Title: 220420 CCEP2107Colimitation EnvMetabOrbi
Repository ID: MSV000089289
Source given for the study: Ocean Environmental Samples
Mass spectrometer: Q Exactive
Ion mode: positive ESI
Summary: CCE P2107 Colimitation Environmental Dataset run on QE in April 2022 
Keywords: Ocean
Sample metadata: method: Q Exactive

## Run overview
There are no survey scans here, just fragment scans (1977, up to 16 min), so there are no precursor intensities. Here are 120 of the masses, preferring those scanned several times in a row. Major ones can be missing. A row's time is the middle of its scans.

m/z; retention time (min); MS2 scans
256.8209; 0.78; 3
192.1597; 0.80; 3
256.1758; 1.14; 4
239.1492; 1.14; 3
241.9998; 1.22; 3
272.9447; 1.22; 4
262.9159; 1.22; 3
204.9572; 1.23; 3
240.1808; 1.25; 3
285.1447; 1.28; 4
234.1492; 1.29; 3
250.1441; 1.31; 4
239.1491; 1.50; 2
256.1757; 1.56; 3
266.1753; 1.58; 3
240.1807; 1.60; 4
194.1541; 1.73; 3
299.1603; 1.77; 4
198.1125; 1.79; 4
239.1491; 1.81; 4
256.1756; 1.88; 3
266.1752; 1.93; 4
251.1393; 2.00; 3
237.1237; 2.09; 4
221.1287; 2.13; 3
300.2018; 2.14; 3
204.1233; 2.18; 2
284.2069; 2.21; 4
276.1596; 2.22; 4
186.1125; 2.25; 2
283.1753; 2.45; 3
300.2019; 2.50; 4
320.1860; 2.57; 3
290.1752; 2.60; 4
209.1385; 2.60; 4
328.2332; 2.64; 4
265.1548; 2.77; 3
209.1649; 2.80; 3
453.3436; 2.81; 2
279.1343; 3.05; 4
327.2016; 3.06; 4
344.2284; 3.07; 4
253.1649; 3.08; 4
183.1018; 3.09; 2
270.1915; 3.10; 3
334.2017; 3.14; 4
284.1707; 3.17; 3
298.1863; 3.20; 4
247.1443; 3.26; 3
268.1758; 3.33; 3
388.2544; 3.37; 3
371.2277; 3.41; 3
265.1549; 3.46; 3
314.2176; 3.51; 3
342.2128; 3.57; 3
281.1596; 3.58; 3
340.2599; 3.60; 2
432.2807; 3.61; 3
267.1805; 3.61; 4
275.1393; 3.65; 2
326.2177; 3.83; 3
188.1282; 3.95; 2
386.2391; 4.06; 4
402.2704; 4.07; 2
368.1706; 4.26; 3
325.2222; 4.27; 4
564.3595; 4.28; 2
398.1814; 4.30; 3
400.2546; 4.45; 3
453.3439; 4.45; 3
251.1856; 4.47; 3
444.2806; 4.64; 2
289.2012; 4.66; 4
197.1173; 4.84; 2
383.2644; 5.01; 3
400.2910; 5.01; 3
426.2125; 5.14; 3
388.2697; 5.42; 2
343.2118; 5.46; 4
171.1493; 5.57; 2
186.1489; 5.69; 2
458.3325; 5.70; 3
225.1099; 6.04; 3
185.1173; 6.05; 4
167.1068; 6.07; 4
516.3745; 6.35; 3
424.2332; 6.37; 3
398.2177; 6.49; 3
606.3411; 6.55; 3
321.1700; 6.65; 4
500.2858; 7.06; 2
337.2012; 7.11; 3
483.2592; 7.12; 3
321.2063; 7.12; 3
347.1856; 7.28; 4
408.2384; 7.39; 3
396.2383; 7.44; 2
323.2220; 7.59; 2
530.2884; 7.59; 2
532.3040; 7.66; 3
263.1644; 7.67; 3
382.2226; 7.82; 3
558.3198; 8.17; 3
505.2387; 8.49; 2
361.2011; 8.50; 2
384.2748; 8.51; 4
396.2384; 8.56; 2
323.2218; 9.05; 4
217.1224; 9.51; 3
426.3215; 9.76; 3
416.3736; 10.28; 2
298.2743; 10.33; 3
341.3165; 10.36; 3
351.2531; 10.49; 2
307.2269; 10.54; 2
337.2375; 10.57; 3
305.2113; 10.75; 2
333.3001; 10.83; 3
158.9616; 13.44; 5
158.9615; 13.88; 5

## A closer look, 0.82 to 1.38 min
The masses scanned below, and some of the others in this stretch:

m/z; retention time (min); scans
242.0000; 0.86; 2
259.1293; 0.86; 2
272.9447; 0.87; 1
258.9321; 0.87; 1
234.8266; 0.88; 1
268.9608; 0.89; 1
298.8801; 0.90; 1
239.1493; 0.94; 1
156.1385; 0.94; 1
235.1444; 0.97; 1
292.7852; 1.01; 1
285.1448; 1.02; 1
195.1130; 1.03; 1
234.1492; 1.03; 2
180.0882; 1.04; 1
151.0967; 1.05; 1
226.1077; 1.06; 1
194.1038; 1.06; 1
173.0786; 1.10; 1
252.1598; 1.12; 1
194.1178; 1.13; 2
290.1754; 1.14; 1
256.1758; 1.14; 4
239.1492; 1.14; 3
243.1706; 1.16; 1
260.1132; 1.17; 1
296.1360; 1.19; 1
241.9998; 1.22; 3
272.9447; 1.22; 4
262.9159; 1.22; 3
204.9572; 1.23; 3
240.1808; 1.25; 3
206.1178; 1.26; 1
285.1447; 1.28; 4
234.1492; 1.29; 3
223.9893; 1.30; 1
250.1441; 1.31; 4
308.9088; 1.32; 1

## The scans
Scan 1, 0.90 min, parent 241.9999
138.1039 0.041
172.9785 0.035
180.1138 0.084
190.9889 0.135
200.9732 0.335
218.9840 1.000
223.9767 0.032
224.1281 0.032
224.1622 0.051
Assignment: Likely inorganic or metal-containing ion.

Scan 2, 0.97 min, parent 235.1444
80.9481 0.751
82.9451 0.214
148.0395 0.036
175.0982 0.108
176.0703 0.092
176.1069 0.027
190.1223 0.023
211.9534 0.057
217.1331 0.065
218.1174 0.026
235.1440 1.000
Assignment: Tentative composition C13H19N2O2+. Another ion of the same compound would help confirm this.

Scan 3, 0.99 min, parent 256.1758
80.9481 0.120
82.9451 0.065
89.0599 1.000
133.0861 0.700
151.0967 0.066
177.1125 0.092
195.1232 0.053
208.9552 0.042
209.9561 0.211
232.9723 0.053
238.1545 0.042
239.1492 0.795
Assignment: [M+NH4]+ of C10H22O6, probably pentaethylene glycol, OCCOCCOCCOCCOCCO. Class: Organooxygen compounds.
Structure candidates for C10H22O6 [M+NH4]+, most likely first:
0.90 pentaethylene glycol, OCCOCCOCCOCCOCCO
0.10 other
Annotated peaks:
m/z 89.0599 C4H9O2+ (*CCOCCO)
m/z 133.0861 C6H13O3+ (*CCOCCOCCO)
m/z 151.0967 C6H15O4+ (*OCCOCCOCCO)
m/z 177.1125 C8H17O4+ (*CCOCCOCCOCCO)
m/z 195.1232 C8H19O5+ (*OCCOCCOCCOCCO)
m/z 239.1492 C10H23O6+ (loss of NH3)

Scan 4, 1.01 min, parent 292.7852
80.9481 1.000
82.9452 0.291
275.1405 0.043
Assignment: Likely inorganic or metal-containing ion.

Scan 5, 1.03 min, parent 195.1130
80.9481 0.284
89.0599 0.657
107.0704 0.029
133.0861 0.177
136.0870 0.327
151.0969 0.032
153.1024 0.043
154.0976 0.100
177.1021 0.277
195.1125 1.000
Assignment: Likely formula C10H14N2O2 ([M+H]+, ion C10H15N2O2+).
Annotated peaks:
m/z 153.1024 C8H13N2O+ (loss of C2H2O)
m/z 177.1021 C10H13N2O+ (loss of H2O)
m/z 195.1125 C10H15N2O2+ (precursor)

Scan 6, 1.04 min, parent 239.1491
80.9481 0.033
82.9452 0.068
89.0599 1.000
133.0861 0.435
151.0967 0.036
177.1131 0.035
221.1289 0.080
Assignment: Appears at about the same time as scan 3, and the two masses fit one molecule, C10H22O6, as [M+NH4]+ there and [M+H]+ here. [M+H]+ of C10H22O6, probably pentaethylene glycol, OCCOCCOCCOCCOCCO. Class: Organooxygen compounds.
Structure candidates for C10H22O6 [M+H]+, most likely first:
0.84 pentaethylene glycol, OCCOCCOCCOCCOCCO
0.16 other
Annotated peaks:
m/z 89.0599 C4H9O2+ (*CCOCCO)
m/z 133.0861 C6H13O3+ (*CCOCCOCCO)

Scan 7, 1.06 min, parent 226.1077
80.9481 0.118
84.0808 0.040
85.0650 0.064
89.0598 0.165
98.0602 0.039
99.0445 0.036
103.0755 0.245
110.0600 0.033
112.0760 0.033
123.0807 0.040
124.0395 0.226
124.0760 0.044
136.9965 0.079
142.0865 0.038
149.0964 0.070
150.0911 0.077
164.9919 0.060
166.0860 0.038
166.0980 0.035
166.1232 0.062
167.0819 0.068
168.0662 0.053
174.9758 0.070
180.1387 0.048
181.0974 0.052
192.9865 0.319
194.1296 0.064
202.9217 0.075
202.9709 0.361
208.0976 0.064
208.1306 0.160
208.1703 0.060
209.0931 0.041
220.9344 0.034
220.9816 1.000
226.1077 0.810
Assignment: Ion formula C11H16NO4+; adduct and structure open. This scan alone may not settle the call.

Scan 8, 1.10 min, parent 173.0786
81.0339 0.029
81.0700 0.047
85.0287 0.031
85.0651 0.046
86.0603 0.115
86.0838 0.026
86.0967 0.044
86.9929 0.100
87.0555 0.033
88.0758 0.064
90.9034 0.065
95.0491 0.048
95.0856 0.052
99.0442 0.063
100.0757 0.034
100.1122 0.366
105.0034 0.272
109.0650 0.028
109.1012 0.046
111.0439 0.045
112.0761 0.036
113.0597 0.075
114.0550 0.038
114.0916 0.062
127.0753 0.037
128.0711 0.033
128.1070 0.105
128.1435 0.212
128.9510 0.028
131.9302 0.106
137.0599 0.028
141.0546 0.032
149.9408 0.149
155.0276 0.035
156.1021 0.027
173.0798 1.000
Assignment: By mass alone: 128.0711 C6H10NO2+, 114.0550 C5H8NO2+, 100.0757 C5H10NO+, 99.0442 C5H7O2+. No formula scored well. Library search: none.

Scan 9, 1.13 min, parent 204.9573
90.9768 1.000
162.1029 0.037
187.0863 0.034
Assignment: Likely inorganic or metal-containing ion.

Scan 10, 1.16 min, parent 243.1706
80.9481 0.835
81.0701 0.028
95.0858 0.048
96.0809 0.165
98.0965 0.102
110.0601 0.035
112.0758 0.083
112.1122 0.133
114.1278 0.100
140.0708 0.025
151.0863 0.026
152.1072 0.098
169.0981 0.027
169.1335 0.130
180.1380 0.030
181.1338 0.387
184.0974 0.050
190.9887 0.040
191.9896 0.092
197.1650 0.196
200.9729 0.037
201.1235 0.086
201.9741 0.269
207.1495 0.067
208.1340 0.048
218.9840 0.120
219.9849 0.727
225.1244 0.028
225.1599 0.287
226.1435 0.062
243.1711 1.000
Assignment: Tentative composition C12H23N2O3+.

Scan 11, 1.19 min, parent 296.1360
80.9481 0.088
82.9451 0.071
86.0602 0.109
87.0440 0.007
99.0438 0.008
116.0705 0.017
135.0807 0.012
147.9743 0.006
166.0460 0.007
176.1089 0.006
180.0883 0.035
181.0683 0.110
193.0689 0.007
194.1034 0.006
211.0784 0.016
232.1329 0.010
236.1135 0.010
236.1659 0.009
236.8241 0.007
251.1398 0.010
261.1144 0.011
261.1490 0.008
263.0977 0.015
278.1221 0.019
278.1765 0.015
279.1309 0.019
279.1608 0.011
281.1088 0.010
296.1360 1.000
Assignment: By mass alone: 135.0807 C9H11O+, 116.0705 C5H10NO2+, 99.0438 C5H7O2+, 87.0440 C4H7O2+, 86.0602 C4H8NO+. No formula scored well. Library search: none.

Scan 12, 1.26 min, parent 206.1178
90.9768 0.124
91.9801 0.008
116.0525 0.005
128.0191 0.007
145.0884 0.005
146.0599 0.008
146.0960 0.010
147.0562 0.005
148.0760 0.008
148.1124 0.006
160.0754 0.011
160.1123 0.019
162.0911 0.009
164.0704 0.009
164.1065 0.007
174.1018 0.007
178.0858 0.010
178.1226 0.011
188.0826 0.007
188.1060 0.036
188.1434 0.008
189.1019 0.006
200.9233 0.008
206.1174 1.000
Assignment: Ion formula C12H16NO2+; adduct and structure open.

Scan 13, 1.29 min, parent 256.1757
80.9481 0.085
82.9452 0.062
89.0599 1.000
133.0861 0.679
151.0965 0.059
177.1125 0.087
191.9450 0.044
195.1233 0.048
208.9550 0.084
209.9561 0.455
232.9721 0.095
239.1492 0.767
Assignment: [M+NH4]+ of C10H22O6, probably pentaethylene glycol, OCCOCCOCCOCCOCCO. Class: Organooxygen compounds.
Structure candidates for C10H22O6 [M+NH4]+, most likely first:
0.88 pentaethylene glycol, OCCOCCOCCOCCOCCO
0.12 other
Annotated peaks:
m/z 89.0599 C4H9O2+ (*CCOCCO)
m/z 133.0861 C6H13O3+ (*CCOCCOCCO)
m/z 151.0965 C6H15O4+ (*OCCOCCOCCO)
m/z 177.1125 C8H17O4+ (*CCOCCOCCOCCO)
m/z 195.1233 C8H19O5+ (*OCCOCCOCCOCCO)
m/z 239.1492 C10H23O6+ (loss of NH3)

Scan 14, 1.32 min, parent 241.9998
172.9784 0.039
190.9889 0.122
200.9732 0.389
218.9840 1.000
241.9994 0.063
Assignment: Likely inorganic or metal-containing ion.

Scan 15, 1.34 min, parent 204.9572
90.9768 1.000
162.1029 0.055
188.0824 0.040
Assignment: Likely inorganic or metal-containing ion.

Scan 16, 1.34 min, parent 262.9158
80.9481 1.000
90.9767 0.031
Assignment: Likely inorganic or metal-containing ion.

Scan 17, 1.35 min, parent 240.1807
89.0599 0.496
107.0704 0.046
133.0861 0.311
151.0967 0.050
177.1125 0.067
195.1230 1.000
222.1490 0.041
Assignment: [M+NH4]+ of C10H22O5, probably 3,6,9,12-Tetraoxatetradecan-1-ol, CCOCCOCCOCCOCCO. Class: Organooxygen compounds.
Structure candidates for C10H22O5 [M+NH4]+, most likely first:
0.73 3,6,9,12-Tetraoxatetradecan-1-ol, CCOCCOCCOCCOCCO
0.27 other
Annotated peaks:
m/z 89.0599 C4H9O2+
m/z 107.0704 C4H11O3+ (*OCCOCCO)
m/z 151.0967 C6H15O4+ (*OCCOCCOCCO)
m/z 177.1125 C8H17O4+
m/z 195.1230 C8H19O5+ (loss of C2H7N)

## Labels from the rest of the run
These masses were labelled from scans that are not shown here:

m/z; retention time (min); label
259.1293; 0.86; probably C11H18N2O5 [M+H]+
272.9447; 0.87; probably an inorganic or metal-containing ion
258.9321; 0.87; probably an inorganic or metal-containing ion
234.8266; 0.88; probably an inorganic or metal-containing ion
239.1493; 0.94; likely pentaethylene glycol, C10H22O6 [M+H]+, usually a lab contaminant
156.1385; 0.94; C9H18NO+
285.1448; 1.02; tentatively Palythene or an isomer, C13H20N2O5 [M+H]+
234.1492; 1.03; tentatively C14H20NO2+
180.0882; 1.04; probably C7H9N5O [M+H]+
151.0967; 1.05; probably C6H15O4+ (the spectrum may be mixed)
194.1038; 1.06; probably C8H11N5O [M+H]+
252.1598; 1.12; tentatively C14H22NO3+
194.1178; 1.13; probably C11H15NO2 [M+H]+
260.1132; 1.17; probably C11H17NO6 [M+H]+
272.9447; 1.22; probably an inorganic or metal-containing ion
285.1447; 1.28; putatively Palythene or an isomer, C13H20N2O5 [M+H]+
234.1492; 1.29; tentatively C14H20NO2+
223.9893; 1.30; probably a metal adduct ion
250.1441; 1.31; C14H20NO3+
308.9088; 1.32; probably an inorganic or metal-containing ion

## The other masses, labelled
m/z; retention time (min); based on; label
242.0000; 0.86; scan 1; probably an inorganic or metal-containing ion
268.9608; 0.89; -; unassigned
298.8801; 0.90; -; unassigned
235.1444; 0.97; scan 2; tentatively C13H19N2O2+
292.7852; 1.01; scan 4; probably an inorganic or metal-containing ion
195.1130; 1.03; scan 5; probably C10H14N2O2 [M+H]+
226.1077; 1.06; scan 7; probably C11H16NO4+
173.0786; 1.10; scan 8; unassigned
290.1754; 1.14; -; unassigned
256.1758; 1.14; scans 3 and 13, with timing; probably [M+NH4]+ of the molecule that gives 239.1492 (likely pentaethylene glycol), usually a lab contaminant
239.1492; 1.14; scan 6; likely pentaethylene glycol, C10H22O6 [M+H]+, usually a lab contaminant
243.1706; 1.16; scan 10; tentatively C12H23N2O3+
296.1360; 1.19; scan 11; unassigned
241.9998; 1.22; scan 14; probably an inorganic or metal-containing ion
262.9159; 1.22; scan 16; probably an inorganic or metal-containing ion
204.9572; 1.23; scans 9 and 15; probably an inorganic or metal-containing ion
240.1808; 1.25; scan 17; likely 3,6,9,12-Tetraoxatetradecan-1-ol, C10H22O5 [M+NH4]+, usually a lab contaminant
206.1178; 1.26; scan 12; probably C12H16NO2+

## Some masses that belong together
- At 1.14 min, 2 masses probably come from one molecule, likely pentaethylene glycol (C10H22O6), usually a lab contaminant: 239.1492 [M+H]+ and 256.1758 [M+NH4]+.